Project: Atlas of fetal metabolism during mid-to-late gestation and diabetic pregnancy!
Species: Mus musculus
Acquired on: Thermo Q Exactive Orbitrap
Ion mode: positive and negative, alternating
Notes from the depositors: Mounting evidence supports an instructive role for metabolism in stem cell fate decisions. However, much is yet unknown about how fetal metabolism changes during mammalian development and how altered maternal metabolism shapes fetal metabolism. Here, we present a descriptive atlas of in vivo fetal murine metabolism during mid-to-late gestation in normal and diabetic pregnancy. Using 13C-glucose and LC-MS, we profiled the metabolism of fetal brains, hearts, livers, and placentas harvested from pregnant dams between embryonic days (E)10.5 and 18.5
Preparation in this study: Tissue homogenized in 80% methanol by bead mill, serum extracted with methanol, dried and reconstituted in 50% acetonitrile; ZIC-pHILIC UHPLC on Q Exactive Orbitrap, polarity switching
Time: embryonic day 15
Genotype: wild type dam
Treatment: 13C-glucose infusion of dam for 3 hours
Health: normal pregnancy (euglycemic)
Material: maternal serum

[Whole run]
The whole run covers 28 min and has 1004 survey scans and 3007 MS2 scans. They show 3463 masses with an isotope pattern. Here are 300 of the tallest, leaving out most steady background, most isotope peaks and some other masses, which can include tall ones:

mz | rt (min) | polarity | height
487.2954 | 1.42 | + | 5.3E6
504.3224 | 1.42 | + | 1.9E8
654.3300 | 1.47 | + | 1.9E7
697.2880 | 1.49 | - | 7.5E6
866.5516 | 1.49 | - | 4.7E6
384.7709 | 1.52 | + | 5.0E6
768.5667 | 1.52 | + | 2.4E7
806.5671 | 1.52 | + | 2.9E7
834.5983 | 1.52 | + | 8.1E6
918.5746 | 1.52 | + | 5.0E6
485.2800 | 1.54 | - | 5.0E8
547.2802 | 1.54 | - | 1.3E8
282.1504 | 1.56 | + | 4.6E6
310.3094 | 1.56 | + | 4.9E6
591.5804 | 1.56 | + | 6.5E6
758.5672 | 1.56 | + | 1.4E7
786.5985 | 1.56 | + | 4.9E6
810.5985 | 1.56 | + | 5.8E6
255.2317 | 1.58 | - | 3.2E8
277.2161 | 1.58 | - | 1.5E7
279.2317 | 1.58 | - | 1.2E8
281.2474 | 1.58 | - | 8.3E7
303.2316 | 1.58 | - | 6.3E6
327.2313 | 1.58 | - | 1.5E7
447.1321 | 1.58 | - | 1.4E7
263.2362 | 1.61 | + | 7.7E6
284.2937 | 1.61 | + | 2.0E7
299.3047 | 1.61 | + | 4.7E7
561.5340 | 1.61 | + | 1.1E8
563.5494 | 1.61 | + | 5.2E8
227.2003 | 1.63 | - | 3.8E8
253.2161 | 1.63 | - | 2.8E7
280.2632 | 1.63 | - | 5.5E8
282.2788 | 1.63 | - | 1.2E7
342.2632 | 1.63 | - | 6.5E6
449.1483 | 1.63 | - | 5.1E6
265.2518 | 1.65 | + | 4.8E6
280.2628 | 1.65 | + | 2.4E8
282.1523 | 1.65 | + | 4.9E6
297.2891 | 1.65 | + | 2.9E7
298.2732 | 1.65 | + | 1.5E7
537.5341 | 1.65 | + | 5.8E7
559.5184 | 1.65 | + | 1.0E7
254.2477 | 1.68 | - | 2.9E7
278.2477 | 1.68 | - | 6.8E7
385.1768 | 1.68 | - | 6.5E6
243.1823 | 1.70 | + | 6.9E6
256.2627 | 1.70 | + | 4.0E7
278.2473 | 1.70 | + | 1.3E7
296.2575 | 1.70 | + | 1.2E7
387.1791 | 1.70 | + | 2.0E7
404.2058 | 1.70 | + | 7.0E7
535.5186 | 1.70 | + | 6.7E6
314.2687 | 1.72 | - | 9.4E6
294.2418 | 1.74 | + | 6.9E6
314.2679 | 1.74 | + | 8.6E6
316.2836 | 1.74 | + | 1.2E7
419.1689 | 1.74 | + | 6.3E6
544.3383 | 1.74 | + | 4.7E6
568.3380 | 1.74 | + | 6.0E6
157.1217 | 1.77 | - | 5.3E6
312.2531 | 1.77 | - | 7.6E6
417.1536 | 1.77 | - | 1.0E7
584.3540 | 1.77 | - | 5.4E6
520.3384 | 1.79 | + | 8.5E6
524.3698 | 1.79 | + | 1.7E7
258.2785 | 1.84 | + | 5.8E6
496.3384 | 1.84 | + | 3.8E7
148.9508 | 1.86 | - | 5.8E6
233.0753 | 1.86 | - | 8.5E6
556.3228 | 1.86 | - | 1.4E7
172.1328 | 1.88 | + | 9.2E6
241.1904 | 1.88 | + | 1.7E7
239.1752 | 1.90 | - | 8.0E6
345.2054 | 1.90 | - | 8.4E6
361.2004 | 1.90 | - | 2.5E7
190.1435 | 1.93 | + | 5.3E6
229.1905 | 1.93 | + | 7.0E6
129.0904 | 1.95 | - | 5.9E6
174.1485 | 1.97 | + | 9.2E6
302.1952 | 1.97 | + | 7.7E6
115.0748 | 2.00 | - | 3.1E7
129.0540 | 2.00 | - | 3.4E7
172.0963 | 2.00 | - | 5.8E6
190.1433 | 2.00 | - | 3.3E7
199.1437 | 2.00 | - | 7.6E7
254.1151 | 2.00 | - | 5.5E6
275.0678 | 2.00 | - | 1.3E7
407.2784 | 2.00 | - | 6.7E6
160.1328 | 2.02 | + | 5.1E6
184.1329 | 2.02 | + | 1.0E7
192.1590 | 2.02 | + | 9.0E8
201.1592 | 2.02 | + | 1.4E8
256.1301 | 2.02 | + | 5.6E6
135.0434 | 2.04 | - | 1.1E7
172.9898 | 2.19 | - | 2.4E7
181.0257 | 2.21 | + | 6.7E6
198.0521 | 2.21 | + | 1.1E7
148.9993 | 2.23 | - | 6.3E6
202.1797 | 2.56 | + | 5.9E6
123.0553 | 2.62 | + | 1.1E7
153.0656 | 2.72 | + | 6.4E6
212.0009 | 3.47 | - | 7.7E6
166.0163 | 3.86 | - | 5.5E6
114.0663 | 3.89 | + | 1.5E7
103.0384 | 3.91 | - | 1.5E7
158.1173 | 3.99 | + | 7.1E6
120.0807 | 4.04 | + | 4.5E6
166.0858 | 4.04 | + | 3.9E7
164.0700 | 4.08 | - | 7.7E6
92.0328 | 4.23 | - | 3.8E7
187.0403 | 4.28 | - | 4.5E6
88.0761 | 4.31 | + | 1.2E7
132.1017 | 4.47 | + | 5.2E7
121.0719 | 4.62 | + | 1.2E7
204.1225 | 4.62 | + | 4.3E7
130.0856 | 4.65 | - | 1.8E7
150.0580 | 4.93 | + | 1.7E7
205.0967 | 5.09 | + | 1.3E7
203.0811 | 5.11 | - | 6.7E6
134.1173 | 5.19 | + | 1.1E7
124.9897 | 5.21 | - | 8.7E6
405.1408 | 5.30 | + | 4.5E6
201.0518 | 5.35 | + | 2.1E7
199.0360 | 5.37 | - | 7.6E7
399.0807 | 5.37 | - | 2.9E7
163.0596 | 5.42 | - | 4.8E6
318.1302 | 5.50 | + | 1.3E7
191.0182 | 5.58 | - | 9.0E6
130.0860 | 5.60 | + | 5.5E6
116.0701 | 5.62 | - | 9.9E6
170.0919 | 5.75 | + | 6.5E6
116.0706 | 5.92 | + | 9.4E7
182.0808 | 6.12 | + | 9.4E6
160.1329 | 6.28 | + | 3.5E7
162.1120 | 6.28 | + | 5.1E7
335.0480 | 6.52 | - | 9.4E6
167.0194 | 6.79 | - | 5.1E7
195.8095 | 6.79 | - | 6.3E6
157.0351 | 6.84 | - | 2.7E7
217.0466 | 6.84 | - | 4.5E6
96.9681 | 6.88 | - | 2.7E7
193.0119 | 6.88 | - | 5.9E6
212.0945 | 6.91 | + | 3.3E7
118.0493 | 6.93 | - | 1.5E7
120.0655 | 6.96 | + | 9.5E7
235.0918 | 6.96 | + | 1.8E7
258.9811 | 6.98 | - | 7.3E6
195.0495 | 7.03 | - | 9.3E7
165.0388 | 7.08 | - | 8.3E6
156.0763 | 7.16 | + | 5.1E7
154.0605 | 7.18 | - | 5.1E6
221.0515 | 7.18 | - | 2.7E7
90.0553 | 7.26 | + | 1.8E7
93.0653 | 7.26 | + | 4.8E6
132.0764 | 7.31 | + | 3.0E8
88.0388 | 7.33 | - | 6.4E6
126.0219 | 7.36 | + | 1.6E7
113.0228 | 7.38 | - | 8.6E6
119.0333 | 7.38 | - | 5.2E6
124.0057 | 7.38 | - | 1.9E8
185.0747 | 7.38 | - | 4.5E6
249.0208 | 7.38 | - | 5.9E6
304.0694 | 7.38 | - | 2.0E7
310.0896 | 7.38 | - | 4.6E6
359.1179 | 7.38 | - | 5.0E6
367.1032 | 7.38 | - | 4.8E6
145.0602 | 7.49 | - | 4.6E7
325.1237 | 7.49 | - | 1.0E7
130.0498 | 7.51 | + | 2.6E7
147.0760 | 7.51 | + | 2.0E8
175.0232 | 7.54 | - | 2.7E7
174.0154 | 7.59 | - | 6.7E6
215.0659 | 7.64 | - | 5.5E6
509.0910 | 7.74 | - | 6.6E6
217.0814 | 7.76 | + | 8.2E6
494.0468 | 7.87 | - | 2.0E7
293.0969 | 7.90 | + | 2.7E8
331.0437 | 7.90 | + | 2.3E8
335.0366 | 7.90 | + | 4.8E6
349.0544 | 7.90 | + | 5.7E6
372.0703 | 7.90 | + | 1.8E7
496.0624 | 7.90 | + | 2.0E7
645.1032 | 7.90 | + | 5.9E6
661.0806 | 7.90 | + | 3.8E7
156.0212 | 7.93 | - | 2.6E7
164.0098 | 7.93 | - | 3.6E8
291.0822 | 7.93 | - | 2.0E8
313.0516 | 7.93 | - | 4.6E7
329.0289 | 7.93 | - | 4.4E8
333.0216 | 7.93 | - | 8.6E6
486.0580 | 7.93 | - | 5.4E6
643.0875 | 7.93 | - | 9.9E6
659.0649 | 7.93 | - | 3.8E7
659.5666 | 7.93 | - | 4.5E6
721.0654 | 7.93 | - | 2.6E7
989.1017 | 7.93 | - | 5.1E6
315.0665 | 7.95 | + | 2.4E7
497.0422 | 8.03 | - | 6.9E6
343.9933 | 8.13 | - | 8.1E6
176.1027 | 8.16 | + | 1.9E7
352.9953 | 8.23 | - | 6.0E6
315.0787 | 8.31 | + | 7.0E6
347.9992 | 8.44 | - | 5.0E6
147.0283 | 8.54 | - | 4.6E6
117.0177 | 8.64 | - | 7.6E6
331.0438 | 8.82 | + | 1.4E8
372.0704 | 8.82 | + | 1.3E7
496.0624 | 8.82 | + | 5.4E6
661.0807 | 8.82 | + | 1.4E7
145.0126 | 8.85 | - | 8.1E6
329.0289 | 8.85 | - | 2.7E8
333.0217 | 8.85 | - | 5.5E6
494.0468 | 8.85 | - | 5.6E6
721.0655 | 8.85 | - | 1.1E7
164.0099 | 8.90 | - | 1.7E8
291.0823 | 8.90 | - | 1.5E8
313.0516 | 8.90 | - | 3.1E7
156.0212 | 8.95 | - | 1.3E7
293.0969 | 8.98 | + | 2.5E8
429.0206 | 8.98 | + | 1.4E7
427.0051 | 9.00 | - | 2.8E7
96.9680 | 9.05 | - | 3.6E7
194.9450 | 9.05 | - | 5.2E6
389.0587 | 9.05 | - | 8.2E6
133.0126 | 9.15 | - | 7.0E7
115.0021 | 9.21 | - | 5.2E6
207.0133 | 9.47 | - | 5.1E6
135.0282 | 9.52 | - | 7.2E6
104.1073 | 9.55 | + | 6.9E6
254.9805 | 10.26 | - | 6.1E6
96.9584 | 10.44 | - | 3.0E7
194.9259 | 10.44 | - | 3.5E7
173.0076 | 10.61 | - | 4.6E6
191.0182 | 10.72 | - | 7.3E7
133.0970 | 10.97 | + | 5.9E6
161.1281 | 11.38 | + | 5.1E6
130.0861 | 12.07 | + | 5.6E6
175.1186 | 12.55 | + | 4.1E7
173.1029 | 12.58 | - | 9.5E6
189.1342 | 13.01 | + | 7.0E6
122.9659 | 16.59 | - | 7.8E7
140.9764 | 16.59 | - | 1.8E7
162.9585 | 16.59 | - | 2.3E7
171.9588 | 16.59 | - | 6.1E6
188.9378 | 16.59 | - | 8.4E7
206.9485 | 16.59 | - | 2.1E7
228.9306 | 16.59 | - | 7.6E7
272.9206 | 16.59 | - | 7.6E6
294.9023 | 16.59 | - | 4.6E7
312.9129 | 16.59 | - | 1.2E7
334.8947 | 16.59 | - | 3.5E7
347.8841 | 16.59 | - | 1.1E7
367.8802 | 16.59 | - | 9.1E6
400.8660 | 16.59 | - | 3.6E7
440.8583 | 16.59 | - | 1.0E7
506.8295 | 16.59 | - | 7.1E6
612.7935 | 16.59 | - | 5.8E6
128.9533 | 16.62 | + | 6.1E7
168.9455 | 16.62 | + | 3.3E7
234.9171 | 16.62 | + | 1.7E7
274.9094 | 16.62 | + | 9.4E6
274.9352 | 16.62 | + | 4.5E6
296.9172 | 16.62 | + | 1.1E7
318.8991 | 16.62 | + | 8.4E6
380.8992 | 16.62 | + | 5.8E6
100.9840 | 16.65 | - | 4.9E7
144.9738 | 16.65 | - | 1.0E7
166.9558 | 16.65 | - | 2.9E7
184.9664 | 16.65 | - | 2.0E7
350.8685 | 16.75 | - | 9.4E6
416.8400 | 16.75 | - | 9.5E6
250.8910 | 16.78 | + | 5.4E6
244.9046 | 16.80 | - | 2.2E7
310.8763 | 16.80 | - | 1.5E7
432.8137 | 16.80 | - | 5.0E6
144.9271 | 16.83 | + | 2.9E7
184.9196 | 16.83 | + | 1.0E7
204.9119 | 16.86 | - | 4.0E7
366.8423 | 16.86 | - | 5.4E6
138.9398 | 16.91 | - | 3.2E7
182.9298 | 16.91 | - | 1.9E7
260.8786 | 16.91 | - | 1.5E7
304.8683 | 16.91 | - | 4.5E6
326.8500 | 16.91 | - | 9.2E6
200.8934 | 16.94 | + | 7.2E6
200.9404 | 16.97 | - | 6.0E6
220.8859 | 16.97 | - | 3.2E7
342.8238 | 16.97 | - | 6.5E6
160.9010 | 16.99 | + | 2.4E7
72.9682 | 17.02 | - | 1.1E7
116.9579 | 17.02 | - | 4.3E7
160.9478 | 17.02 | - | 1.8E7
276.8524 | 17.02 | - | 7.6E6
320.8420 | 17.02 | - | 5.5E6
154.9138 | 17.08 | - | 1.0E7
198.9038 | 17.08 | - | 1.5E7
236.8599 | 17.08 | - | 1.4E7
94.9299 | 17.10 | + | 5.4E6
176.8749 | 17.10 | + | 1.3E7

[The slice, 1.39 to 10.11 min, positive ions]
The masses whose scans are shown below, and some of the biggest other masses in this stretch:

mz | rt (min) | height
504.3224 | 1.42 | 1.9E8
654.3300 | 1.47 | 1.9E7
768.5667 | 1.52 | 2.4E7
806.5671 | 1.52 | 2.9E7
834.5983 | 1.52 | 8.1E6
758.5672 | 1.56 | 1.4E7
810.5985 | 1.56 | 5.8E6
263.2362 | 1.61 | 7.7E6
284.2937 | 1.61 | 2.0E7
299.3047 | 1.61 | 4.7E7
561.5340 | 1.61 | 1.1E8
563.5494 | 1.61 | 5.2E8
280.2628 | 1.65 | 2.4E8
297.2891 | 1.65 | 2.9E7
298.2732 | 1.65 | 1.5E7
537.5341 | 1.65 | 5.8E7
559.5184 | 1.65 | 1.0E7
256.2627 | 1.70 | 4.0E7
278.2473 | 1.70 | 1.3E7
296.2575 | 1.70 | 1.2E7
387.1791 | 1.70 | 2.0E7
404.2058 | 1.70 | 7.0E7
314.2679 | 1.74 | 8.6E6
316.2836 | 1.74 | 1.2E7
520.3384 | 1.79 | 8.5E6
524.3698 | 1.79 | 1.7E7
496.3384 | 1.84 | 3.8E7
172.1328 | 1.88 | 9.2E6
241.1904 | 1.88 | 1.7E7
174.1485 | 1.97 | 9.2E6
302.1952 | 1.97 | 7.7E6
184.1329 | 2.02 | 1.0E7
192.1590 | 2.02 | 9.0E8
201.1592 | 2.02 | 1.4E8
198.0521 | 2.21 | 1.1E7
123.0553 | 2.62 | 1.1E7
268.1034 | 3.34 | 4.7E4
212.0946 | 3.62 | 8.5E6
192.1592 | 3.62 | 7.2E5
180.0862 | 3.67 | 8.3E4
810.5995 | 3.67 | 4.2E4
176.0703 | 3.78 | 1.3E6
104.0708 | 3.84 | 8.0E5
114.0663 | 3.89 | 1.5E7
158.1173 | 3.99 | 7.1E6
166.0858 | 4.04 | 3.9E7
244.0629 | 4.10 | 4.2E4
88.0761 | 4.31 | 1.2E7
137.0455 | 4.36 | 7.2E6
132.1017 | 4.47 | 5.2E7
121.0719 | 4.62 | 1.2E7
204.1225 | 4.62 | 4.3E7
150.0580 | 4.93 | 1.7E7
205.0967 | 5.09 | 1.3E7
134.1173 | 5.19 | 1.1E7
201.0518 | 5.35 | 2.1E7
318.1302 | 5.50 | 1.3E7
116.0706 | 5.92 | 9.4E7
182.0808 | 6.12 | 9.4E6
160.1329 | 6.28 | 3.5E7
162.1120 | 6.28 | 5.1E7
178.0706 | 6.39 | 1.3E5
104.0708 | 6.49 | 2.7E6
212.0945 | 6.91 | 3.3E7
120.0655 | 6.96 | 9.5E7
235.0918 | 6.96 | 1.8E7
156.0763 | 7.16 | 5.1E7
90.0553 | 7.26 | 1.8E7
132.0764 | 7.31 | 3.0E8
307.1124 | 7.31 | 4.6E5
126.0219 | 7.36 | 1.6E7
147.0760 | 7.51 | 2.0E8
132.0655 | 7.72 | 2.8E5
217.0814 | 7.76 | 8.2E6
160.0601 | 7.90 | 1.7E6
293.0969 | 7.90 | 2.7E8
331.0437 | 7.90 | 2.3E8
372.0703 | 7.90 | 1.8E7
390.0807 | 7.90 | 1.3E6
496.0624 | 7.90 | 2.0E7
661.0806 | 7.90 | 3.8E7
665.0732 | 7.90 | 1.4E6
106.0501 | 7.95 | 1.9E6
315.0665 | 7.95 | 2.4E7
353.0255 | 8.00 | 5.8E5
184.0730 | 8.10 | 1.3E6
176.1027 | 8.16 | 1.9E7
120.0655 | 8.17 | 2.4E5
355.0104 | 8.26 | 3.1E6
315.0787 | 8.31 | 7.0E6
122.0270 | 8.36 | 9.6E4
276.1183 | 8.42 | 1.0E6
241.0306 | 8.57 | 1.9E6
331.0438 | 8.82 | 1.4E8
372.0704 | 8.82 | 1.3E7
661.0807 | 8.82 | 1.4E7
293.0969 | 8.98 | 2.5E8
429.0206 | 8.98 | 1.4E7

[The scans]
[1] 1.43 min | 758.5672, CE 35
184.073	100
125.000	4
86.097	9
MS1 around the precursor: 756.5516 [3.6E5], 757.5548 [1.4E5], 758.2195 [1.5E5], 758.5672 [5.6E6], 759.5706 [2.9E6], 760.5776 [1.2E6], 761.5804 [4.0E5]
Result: Level 3: PC 34:2 | C42H80NO8P | [M+H]+.
Annotated peaks:
- 86.097 C5H12N+
- 125.000 C2H6O4P+
- 184.073 C5H15NO4P+

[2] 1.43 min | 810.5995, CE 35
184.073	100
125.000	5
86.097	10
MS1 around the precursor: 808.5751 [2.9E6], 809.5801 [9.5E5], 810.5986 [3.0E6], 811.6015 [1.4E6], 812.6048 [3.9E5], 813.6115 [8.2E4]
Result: Fragments are those of a phosphatidylcholine. Mass fits PC 38:4, C46H84NO8P, as [M+H]+. Sum composition; the individual chains are not resolved.
Annotated peaks:
- 86.097 C5H12N+
- 125.000 C2H6O4P+
- 184.073 C5H15NO4P+

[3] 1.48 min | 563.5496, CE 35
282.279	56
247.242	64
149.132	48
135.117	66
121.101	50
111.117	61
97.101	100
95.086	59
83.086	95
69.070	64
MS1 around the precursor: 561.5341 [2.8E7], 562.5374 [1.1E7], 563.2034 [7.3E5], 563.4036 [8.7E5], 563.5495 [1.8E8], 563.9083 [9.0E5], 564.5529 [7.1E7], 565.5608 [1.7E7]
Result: Composition C36H71N2O2+; not identified further. Class: Fatty Acyls.
Annotated peaks:
- 69.070 C5H9+
- 83.086 C6H11+
- 95.086 C7H11+
- 97.101 C7H13+
- 111.117 C8H15+
- 121.101 C9H13+
- 135.117 C10H15+
- 149.132 C11H17+
- 247.242 C18H31+
- 282.279 C18H36NO+

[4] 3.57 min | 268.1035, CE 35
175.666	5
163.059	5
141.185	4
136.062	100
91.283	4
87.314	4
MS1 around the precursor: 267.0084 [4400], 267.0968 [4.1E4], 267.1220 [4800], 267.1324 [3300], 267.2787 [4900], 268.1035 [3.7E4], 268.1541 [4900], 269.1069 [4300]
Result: Composition C10H14N5O4+; not identified further.
Annotated peaks:
- 136.062 C5H6N5+
Candidates for C10H13N5O4 [M+H]+, with the chance of each:
- Adenosine, Nc1ncnc2c1ncn2C1OC(CO)C(O)C1O: 0.22
- something else: 0.78

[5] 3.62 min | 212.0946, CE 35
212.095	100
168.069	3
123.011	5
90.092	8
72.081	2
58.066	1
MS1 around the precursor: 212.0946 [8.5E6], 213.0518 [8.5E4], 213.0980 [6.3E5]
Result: Composition C7H18NO4S+; not identified further. Class: Organic sulfonic acids and derivatives.
Annotated peaks:
- 58.066 C3H8N+
- 72.081 C4H10N+
- 90.092 C4H12NO+
- 123.011 C3H7O3S+
- 168.069 C5H14NO3S+
- 212.095 precursor

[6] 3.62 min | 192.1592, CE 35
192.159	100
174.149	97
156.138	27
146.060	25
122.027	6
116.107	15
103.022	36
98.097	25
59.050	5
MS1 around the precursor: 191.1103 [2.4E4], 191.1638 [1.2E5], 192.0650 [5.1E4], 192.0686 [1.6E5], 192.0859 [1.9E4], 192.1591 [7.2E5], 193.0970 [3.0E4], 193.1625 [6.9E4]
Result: [M+H]+ of C9H21NO3, probably Triisopropanolamine, CC(O)CN(CC(C)O)CC(C)O. Class: Organonitrogen compounds.
Annotated peaks:
- 59.050 C3H7O+
- 98.097 C6H12N+
- 116.107 C6H14NO+
- 156.138 C9H18NO+
- 174.149 C9H20NO2+
- 192.159 precursor
Candidates for C9H21NO3 [M+H]+, with the chance of each:
- Triisopropanolamine, CC(O)CN(CC(C)O)CC(C)O: 0.84
- something else: 0.16

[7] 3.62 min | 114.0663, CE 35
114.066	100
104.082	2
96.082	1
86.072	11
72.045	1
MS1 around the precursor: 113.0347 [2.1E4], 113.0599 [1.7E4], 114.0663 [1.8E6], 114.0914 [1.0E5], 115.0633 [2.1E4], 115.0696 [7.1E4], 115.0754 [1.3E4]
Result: [M+H]+ of C4H7N3O, probably Creatinine, CN1CC(=O)NC1=N.
Annotated peaks:
- 72.045 C3H6NO+
- 86.072 C3H8N3+
- 114.066 precursor
Candidates, with the chance of each:
- Creatinine, CN1CC(=O)NC1=N as [M+H]+: 0.71
- Creatine, CN(CC(=O)O)C(=N)N as [M+H-H2O]+: 0.05
- something else: 0.24

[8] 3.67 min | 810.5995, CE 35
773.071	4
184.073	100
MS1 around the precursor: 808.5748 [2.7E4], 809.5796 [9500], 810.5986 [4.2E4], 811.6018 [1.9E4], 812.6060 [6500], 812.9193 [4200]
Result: Likely formula C46H84NO8P ([M+H]+, ion C46H85NO8P+). Class: Glycerophospholipids.
Annotated peaks:
- 184.073 C5H15NO4P+

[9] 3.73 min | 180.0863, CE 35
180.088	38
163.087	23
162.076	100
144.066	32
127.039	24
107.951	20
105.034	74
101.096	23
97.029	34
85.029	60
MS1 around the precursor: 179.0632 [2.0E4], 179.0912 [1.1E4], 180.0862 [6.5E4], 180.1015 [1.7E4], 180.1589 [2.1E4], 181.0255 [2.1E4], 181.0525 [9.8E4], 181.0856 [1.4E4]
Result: [M+H]+ of C6H13NO5; a weak lead is Glucosamine, NC1C(O)OC(CO)C(O)C1O or something close to it. Class: Organooxygen compounds.
Annotated peaks:
- 85.029 C4H5O2+
- 97.029 C5H5O2+
- 127.039 C6H7O3+
- 144.066 C6H10NO3+
- 162.076 C6H12NO4+
- 180.088 precursor
Candidates for C6H13NO5 [M+H]+, with the chance of each:
- Glucosamine, NC1C(O)OC(CO)C(O)C1O: 0.22
- 6-(aminomethyl)oxane-2,3,4,5-tetrol, NCC1OC(O)C(O)C(O)C1O: 0.20
- 3-amino-3-deoxy-glucopyranose, NC1C(O)C(O)OC(CO)C1O: 0.10
- 2-amino-6-(hydroxymethyl)oxane-3,4,5-triol, NC1OC(CO)C(O)C(O)C1O: 0.09
- 2-amino-3,4,5,6-tetrahydroxyhexanal, NC(C=O)C(O)C(O)C(O)CO: 0.07
- something else: 0.32

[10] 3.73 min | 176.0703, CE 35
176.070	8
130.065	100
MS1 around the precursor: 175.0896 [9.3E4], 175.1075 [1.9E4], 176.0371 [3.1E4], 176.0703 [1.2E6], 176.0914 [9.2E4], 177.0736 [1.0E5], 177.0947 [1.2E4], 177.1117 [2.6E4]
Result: Likely formula C10H9NO2 ([M+H]+, ion C10H10NO2+).
Annotated peaks:
- 130.065 C9H8N+
- 176.070 precursor
Candidates for C10H9NO2 [M+H]+, with the chance of each:
- Indole-3-acetic acid, O=C(O)Cc1c[nH]c2ccccc12: 0.27
- something else: 0.73

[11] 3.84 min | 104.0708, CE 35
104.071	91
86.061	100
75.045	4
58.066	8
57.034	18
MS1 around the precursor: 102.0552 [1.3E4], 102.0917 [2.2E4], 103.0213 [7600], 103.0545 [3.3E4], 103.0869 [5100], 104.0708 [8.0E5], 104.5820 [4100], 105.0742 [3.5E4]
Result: [M+H]+ of C4H9NO2; a weak lead is 3-aminoisobutanoic acid, CC(CN)C(=O)O or something close to it.
Annotated peaks:
- 57.034 C3H5O+
- 58.066 C3H8N+
- 75.045 C3H7O2+
- 86.061 C4H8NO+
- 104.071 precursor
Candidates for C4H9NO2 [M+H]+, with the chance of each:
- 3-aminoisobutanoic acid, CC(CN)C(=O)O: 0.40
- something else: 0.60

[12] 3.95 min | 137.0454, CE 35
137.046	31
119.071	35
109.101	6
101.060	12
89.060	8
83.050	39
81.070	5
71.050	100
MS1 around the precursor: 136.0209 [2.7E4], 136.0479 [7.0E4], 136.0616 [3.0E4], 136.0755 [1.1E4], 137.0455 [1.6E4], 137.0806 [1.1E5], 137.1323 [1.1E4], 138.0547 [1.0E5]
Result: Tentative composition C5H5N4O+. May be an in-source fragment. Some main peaks are unassigned, so the spectrum may be mixed. The spectrum may be mixed.

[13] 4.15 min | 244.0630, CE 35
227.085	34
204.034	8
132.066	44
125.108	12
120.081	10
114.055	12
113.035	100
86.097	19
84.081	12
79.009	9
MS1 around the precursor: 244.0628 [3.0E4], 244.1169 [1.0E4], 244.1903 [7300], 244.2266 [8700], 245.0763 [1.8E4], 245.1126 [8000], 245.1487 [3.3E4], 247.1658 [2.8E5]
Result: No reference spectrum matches. Formula: undetermined. By mass alone: 132.066 C5H10NO3+, 120.081 C8H10N+, 114.055 C5H8NO2+, 86.097 C5H12N+, 84.081 C5H10N+.

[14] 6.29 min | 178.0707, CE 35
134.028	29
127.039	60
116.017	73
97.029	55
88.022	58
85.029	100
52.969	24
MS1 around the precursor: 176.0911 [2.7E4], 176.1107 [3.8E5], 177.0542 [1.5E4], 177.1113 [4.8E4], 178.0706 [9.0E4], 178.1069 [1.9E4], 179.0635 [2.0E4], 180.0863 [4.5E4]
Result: Tentative composition C6H12NO5+.

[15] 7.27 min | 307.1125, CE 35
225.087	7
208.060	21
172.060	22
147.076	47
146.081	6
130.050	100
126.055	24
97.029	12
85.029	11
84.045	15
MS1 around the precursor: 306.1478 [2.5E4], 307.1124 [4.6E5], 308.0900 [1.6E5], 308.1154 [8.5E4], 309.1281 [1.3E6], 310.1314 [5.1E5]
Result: Likely formula C11H18N2O8 ([M+H]+, ion C11H19N2O8+). Class: Carboxylic acids and derivatives.
Annotated peaks:
- 84.045 C4H6NO+
- 85.029 C4H5O2+
- 97.029 C5H5O2+
- 126.055 C6H8NO2+
- 130.050 C5H8NO3+
- 146.081 C6H12NO3+
- 147.076 C5H11N2O3+
- 172.060 C7H10NO4+
- 208.060 C10H10NO4+
- 225.087 C10H13N2O4+

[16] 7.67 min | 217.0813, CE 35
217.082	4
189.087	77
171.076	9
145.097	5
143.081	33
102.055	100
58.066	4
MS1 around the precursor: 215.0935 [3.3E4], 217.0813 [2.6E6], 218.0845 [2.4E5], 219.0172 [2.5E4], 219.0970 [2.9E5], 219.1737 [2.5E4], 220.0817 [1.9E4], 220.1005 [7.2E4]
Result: Likely formula C8H12N2O5 ([M+H]+, ion C8H13N2O5+). Class: Carboxylic acids and derivatives.
Annotated peaks:
- 58.066 C3H8N+
- 102.055 C4H8NO2+
- 143.081 C6H11N2O2+
- 145.097 C6H13N2O2+
- 171.076 C7H11N2O3+
- 189.087 C7H13N2O4+
- 217.082 precursor
Candidates, with the chance of each:
- 2-[4-(carboxymethyl)-3-oxopiperazin-1-yl]acetic acid, O=C(O)CN1CCN(CC(=O)O)C(=O)C1 as [M+H]+: 0.22
- Ethylenediaminetriacetic acid, O=C(O)CNCCN(CC(=O)O)CC(=O)O as [M+H-H2O]+: 0.11
- something else: 0.67

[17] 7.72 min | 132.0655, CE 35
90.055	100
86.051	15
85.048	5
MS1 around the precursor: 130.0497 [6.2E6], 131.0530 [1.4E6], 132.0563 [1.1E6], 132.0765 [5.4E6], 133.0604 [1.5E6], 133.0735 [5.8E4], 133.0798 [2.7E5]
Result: Likely formula C5H9NO3 ([M+H]+, ion C5H10NO3+). Class: Carboxylic acids and derivatives.
Annotated peaks:
- 90.055 C3H8NO2+
Candidates for C5H9NO3 [M+H]+, with the chance of each:
- N-acetylalanine, CC(=O)NC(C)C(=O)O: 0.39
- something else: 0.61

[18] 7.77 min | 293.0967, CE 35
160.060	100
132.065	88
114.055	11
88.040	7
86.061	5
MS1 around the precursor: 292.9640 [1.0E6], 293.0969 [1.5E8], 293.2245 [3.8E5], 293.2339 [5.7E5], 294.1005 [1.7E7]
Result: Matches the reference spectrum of EDTA. Formula C10H16N2O8, ion [M+H]+, structure C(C(=O)O)N(CCN(CC(=O)O)CC(=O)O)CC(=O)O. No standard was run, so an isomer is possible. Class: Organic acids and derivatives > Carboxylic acids and derivatives.
Annotated peaks:
- 86.061 C4H8NO+
- 88.040 C3H6NO2+
- 114.055 C5H8NO2+
- 132.065 C5H10NO3+
- 160.060 C6H10NO4+

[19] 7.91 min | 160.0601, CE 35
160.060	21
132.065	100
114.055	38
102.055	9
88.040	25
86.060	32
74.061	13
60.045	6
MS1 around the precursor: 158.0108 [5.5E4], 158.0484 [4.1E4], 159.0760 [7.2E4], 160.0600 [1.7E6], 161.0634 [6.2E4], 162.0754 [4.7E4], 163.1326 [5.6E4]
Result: Comes out with scan 18, which has this ion among its fragments, so it may be a piece broken off in the ion source. From this scan alone: Composition C6H10NO4+; not identified further. Class: Carboxylic acids and derivatives.
Annotated peaks:
- 60.045 C2H6NO+
- 74.061 C3H8NO+
- 86.060 C4H8NO+
- 88.040 C3H6NO2+
- 102.055 C4H8NO2+
- 114.055 C5H8NO2+
- 132.065 C5H10NO3+
- 160.060 precursor

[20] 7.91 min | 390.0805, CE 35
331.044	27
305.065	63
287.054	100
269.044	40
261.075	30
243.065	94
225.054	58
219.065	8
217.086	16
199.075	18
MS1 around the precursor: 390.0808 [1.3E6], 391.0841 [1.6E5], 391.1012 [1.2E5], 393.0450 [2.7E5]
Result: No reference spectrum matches. Ranked ion formulas (unconfirmed): C18H16NO9+, score 0.74. Under C18H16NO9+: assigned product ions: 331.044 C16H11O8+, 305.065 C15H13O7+, 287.054 C15H11O6+, 269.044 C15H9O5+, 261.075 C14H13O5+, 243.065 C14H11O4+, 225.054 C14H9O3+, 219.065 C12H11O4+, 217.086 C13H13O3+, 199.075 C13H11O2+.

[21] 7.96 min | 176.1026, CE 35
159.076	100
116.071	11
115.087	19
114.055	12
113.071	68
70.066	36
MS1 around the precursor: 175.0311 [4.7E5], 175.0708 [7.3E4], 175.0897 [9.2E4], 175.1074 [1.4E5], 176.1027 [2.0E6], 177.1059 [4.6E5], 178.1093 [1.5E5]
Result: C6H13N3O3, seen as [M+H]+. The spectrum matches Citrulline, NC(=O)NCCCC(N)C(=O)O (MSI level 2). Compound class: Organic acids and derivatives > Carboxylic acids and derivatives.
Annotated peaks:
- 70.066 C4H8N+
- 113.071 C5H9N2O+
- 114.055 C5H8NO2+
- 115.087 C5H11N2O+
- 116.071 C5H10NO2+
- 159.076 C6H11N2O3+

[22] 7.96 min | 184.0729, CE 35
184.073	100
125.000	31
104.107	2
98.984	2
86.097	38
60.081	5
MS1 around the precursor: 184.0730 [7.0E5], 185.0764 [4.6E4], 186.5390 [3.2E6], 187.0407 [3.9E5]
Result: Composition C5H15NO4P+; not identified further.
Annotated peaks:
- 60.081 C3H10N+
- 86.097 C5H12N+
- 98.984 H4O4P+
- 104.107 C5H14NO+
- 125.000 C2H6O4P+
- 184.073 precursor

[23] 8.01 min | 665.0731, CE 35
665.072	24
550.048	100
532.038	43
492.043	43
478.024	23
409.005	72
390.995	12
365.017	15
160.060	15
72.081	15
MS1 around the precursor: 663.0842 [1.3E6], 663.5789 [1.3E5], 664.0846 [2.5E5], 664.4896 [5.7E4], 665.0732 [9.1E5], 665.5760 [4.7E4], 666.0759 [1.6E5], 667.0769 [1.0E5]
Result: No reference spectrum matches. Formula: undetermined. By mass alone: 72.081 C4H10N+.

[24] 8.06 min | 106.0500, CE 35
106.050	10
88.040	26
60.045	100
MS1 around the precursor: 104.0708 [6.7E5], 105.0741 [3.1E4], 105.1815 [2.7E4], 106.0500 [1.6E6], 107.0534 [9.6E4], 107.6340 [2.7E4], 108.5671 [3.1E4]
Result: Best structure, with high confidence: SERINE, NC(CO)C(=O)O (C3H7NO3, [M+H]+). Class: Carboxylic acids and derivatives.
Annotated peaks:
- 60.045 C2H6NO+
- 88.040 C3H6NO2+
- 106.050 precursor
Candidates for C3H7NO3 [M+H]+, with the chance of each:
- SERINE, NC(CO)C(=O)O: 0.92
- something else: 0.08

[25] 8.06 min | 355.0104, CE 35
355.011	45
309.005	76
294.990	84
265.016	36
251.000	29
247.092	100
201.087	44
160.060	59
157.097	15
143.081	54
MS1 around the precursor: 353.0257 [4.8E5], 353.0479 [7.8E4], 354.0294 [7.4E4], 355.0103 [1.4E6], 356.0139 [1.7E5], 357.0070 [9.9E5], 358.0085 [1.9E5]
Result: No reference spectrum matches. Formula: undetermined. Neutral losses: CH2O2 to 309.005, C2H4O2 to 294.990. By mass alone: 143.081 C6H11N2O2+.

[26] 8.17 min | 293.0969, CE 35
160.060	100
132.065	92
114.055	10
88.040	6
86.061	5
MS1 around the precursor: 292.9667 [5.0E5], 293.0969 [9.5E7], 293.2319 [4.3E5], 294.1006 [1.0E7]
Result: [M+H]+, C10H16N2O8, O=C(O)CN(CCN(CC(=O)O)CC(=O)O)CC(=O)O, EDTA [level 2]. Belongs to Carboxylic acids and derivatives.
Annotated peaks:
- 86.061 C4H8NO+
- 88.040 C3H6NO2+
- 114.055 C5H8NO2+
- 132.065 C5H10NO3+
- 160.060 C6H10NO4+

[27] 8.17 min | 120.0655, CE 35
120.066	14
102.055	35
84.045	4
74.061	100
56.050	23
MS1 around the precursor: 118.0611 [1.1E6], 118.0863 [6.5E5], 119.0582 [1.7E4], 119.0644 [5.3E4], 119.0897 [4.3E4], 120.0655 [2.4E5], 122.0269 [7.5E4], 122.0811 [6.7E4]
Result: Likely formula C4H9NO3 ([M+H]+, ion C4H10NO3+). Class: Carboxylic acids and derivatives.
Annotated peaks:
- 56.050 C3H6N+
- 74.061 C3H8NO+
- 84.045 C4H6NO+
- 102.055 C4H8NO2+
- 120.066 precursor
Candidates for C4H9NO3 [M+H]+, with the chance of each:
- threonine, CC(O)C(N)C(=O)O: 0.16
- something else: 0.84

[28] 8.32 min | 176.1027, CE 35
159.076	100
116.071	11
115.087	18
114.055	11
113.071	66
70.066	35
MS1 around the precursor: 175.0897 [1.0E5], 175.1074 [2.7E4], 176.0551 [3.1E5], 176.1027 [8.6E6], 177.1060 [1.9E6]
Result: Neutral formula C6H13N3O3 ([M+H]+); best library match Citrulline, SMILES NC(=O)NCCCC(N)C(=O)O. Belongs to Organic acids and derivatives / Carboxylic acids and derivatives.
Annotated peaks:
- 70.066 C4H8N+
- 113.071 C5H9N2O+
- 114.055 C5H8NO2+
- 115.087 C5H11N2O+
- 116.071 C5H10NO2+
- 159.076 C6H11N2O3+

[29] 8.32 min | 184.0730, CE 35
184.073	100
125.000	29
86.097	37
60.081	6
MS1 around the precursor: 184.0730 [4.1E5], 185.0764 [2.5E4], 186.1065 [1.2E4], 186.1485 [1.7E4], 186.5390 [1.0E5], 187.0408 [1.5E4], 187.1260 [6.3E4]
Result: Composition C5H15NO4P+; not identified further.
Annotated peaks:
- 60.081 C3H10N+
- 86.097 C5H12N+
- 125.000 C2H6O4P+
- 184.073 precursor

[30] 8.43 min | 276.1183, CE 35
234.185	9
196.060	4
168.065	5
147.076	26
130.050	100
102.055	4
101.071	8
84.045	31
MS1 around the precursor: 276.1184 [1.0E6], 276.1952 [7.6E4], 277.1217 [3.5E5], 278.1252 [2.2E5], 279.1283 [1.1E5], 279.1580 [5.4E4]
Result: Neutral formula C10H17N3O6 ([M+H]+); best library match gamma-Glutamylglutamine, SMILES NC(=O)CCC(NC(=O)CCC(N)C(=O)O)C(=O)O. The isomer Glu-Gln (NC(=O)CCC(NC(=O)C(N)CCC(=O)O)C(=O)O) fits about as well. Compound class: Organic acids and derivatives > Carboxylic acids and derivatives.
Annotated peaks:
- 84.045 C4H6NO+
- 101.071 C4H9N2O+
- 102.055 C4H8NO2+
- 130.050 C5H8NO3+
- 147.076 C5H11N2O3+
- 168.065 C8H10NO3+
- 196.060 C9H10NO4+

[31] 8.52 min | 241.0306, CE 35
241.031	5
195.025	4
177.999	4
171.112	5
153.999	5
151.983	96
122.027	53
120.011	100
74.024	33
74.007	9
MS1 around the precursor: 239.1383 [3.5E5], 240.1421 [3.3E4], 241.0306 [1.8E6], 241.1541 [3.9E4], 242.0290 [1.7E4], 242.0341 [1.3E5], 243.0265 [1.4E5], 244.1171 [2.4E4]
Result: Level 2: Cystine | C6H12N2O4S2 | [M+H]+ | NC(CSSCC(N)C(=O)O)C(=O)O. Belongs to Organic acids and derivatives > Carboxylic acids and derivatives.
Annotated peaks:
- 74.007 C2H4NS+
- 74.024 C2H4NO2+
- 120.011 C3H6NO2S+
- 122.027 C3H8NO2S+
- 151.983 C3H6NO2S2+
- 153.999 C3H8NO2S2+
- 177.999 C5H8NO2S2+
- 195.025 C5H11N2O2S2+
- 241.031 precursor

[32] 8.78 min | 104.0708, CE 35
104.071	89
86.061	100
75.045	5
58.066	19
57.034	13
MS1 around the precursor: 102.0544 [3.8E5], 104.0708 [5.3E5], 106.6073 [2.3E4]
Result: Tentatively 3-aminoisobutanoic acid, CC(CN)C(=O)O (C4H9NO2, [M+H]+).
Annotated peaks:
- 57.034 C3H5O+
- 58.066 C3H8N+
- 75.045 C3H7O2+
- 86.061 C4H8NO+
- 104.071 precursor
Candidates for C4H9NO2 [M+H]+, with the chance of each:
- 3-aminoisobutanoic acid, CC(CN)C(=O)O: 0.62
- something else: 0.38

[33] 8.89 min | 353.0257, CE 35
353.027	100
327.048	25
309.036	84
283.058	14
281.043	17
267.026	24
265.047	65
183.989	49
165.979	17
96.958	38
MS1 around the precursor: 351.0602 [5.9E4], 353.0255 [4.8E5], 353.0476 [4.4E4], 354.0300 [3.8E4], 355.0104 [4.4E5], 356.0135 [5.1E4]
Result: Likely calcium adduct ion: CaC10H14N2O8Na+.

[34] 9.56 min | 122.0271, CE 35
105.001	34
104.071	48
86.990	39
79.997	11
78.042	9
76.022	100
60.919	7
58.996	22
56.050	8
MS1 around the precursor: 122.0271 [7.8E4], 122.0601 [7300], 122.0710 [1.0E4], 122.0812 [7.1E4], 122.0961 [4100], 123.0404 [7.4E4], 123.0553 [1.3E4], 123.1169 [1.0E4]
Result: Tentatively Cysteine, NC(CS)C(=O)O (C3H7NO2S, [M+H]+). Class: Carboxylic acids and derivatives. The spectrum may be mixed.
Annotated peaks:
- 56.050 C3H6N+
- 58.996 C2H3S+
- 76.022 C2H6NS+
- 86.990 C3H3OS+
- 105.001 C3H5O2S+
Candidates for C3H7NO2S [M+H]+, with the chance of each:
- Cysteine, NC(CS)C(=O)O: 0.56
- something else: 0.44

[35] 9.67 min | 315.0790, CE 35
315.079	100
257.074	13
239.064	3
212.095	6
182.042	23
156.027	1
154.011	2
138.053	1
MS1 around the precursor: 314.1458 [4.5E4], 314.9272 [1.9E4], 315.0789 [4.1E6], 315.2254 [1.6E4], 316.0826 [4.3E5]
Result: Level 2: EDTA | C10H16N2O8 | [M+Na]+ | O=C(O)CN(CCN(CC(=O)O)CC(=O)O)CC(=O)O. (Organic acids and derivatives / Carboxylic acids and derivatives).
Annotated peaks:
- 138.053 C5H9NNaO2+
- 154.011 C4H5NNaO4+
- 156.027 C4H7NNaO4+
- 182.042 C6H9NNaO4+
- 239.064 C8H12N2NaO5+
- 257.074 C8H14N2NaO6+
- 315.079 precursor

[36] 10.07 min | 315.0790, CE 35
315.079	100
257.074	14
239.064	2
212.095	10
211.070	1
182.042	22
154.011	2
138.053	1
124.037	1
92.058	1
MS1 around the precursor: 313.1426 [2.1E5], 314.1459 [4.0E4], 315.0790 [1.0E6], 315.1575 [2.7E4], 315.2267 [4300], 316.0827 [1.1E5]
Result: Neutral formula C10H16N2O8 ([M+Na]+); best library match EDTA, SMILES O=C(O)CN(CCN(CC(=O)O)CC(=O)O)CC(=O)O. Compound class: Carboxylic acids and derivatives.
Annotated peaks:
- 138.053 C5H9NNaO2+
- 154.011 C4H5NNaO4+
- 182.042 C6H9NNaO4+
- 239.064 C8H12N2NaO5+
- 257.074 C8H14N2NaO6+
- 315.079 precursor

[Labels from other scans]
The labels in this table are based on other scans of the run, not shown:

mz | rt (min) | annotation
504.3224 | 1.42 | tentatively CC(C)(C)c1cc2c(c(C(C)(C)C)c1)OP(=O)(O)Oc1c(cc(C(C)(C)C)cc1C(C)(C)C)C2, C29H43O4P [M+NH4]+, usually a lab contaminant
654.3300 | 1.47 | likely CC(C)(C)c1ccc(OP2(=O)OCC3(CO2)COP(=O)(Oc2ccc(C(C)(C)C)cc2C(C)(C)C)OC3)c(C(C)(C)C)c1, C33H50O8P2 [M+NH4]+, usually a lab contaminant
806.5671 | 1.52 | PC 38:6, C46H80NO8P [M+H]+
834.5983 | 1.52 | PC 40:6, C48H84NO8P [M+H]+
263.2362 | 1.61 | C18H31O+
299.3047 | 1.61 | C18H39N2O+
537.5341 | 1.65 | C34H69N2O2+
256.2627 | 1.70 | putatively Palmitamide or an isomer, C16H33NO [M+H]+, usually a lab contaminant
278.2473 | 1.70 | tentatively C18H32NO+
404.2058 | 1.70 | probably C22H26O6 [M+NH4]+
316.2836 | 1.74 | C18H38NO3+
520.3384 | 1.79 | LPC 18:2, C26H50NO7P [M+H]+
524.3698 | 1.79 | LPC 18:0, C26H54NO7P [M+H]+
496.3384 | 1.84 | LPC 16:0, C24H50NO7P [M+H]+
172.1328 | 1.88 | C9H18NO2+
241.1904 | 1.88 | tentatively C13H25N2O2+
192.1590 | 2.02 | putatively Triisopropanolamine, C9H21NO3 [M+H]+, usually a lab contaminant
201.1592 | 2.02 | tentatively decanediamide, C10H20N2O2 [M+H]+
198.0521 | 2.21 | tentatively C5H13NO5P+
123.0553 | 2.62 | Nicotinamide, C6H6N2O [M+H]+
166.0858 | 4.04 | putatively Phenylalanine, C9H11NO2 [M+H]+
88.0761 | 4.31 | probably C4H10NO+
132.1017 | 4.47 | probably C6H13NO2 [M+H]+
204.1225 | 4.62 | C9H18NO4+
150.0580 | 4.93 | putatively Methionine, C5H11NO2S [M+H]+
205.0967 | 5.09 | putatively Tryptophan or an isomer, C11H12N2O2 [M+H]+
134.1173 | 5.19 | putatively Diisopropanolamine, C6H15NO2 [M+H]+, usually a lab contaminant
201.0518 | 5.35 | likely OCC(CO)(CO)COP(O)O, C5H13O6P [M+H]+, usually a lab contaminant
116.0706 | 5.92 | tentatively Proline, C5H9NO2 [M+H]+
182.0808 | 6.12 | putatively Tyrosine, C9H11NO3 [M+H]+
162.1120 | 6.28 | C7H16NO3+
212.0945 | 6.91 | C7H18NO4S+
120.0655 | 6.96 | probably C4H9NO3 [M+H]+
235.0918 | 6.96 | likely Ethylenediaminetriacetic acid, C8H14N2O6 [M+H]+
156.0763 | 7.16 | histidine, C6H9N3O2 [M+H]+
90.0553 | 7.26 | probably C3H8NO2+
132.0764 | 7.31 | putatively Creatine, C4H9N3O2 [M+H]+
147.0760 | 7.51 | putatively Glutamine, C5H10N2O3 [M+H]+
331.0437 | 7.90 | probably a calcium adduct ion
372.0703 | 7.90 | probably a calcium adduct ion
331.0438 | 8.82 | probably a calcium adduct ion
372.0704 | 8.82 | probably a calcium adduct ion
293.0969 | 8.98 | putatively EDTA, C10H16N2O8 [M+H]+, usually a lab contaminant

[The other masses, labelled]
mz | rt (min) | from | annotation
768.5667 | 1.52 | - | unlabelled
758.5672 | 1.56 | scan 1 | PC 34:2, C42H80NO8P [M+H]+
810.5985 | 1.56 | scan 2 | PC 38:4, C46H84NO8P [M+H]+
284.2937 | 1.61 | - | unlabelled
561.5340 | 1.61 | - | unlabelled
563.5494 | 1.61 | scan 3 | C36H71N2O2+
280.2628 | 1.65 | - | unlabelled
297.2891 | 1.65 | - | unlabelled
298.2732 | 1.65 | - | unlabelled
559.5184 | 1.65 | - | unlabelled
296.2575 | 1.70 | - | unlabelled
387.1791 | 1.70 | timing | probably [M+H]+ of the molecule that gives 404.2058 (C22H26O6)
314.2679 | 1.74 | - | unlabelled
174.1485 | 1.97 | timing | probably [M+H-H2O]+ of the molecule that gives 192.1590 (putatively Triisopropanolamine), usually a lab contaminant
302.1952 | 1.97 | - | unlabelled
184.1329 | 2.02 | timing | probably [M+H-NH3]+ of the molecule that gives 201.1592 (tentatively decanediamide)
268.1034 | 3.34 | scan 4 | C10H14N5O4+
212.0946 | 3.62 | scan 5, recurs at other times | C7H18NO4S+ (perhaps background, or a peak's tail)
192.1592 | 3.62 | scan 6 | likely Triisopropanolamine, C9H21NO3 [M+H]+, usually a lab contaminant
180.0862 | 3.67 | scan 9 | tentatively Glucosamine or an isomer, C6H13NO5 [M+H]+
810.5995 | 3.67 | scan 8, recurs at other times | probably C46H84NO8P [M+H]+ (perhaps background, or a peak's tail)
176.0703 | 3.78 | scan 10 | probably C10H9NO2 [M+H]+
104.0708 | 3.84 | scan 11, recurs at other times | tentatively 3-aminoisobutanoic acid or an isomer, C4H9NO2 [M+H]+ (perhaps background, or a peak's tail)
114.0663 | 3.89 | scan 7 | likely Creatinine, C4H7N3O [M+H]+
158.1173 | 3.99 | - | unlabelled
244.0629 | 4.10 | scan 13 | unlabelled
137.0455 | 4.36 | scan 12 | tentatively C5H5N4O+ (the spectrum may be mixed)
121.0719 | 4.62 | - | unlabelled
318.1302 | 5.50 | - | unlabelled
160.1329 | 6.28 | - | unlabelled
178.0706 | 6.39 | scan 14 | tentatively C6H12NO5+
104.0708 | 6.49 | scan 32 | tentatively 3-aminoisobutanoic acid, C4H9NO2 [M+H]+
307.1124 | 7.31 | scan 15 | probably C11H18N2O8 [M+H]+
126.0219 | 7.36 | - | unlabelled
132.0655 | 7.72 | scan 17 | probably C5H9NO3 [M+H]+
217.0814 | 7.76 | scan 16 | probably C8H12N2O5 [M+H]+
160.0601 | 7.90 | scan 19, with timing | C6H10NO4+, probably an in-source fragment of the molecule that gives 293.0969 (putatively EDTA), usually a lab contaminant
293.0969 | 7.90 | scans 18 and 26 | putatively EDTA, C10H16N2O8 [M+H]+, usually a lab contaminant
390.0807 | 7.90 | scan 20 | unlabelled
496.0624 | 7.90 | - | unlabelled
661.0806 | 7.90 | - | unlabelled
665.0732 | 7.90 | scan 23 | unlabelled
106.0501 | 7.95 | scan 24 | SERINE, C3H7NO3 [M+H]+
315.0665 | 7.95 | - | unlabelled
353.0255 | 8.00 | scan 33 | probably a calcium adduct ion
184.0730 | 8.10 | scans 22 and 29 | C5H15NO4P+
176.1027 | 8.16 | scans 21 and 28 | putatively Citrulline, C6H13N3O3 [M+H]+
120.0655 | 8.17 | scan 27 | probably C4H9NO3 [M+H]+
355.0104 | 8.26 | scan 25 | unlabelled
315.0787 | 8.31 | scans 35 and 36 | putatively EDTA, C10H16N2O8 [M+Na]+, usually a lab contaminant
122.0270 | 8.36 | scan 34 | tentatively Cysteine, C3H7NO2S [M+H]+ (the spectrum may be mixed)
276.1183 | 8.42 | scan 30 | putatively gamma-Glutamylglutamine or an isomer, C10H17N3O6 [M+H]+
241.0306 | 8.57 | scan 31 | putatively Cystine, C6H12N2O4S2 [M+H]+
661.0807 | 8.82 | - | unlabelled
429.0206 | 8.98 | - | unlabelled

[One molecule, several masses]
- At 1.70 min, 2 masses probably come from one molecule, C22H26O6: 404.2058 [M+NH4]+ and 387.1791 [M+H]+.
- At 2.02 min, 2 masses probably come from one molecule, putatively Triisopropanolamine (C9H21NO3), usually a lab contaminant: 192.1590 [M+H]+ and 174.1485 [M+H-H2O]+.
- At 2.02 min, 2 masses probably come from one molecule, tentatively decanediamide (C10H20N2O2): 201.1592 [M+H]+ and 184.1329 [M+H-NH3]+.
- At 7.90 min, 2 masses probably come from one molecule, putatively EDTA (C10H16N2O8), usually a lab contaminant: 293.0969 [M+H]+ and 160.0601 fragment.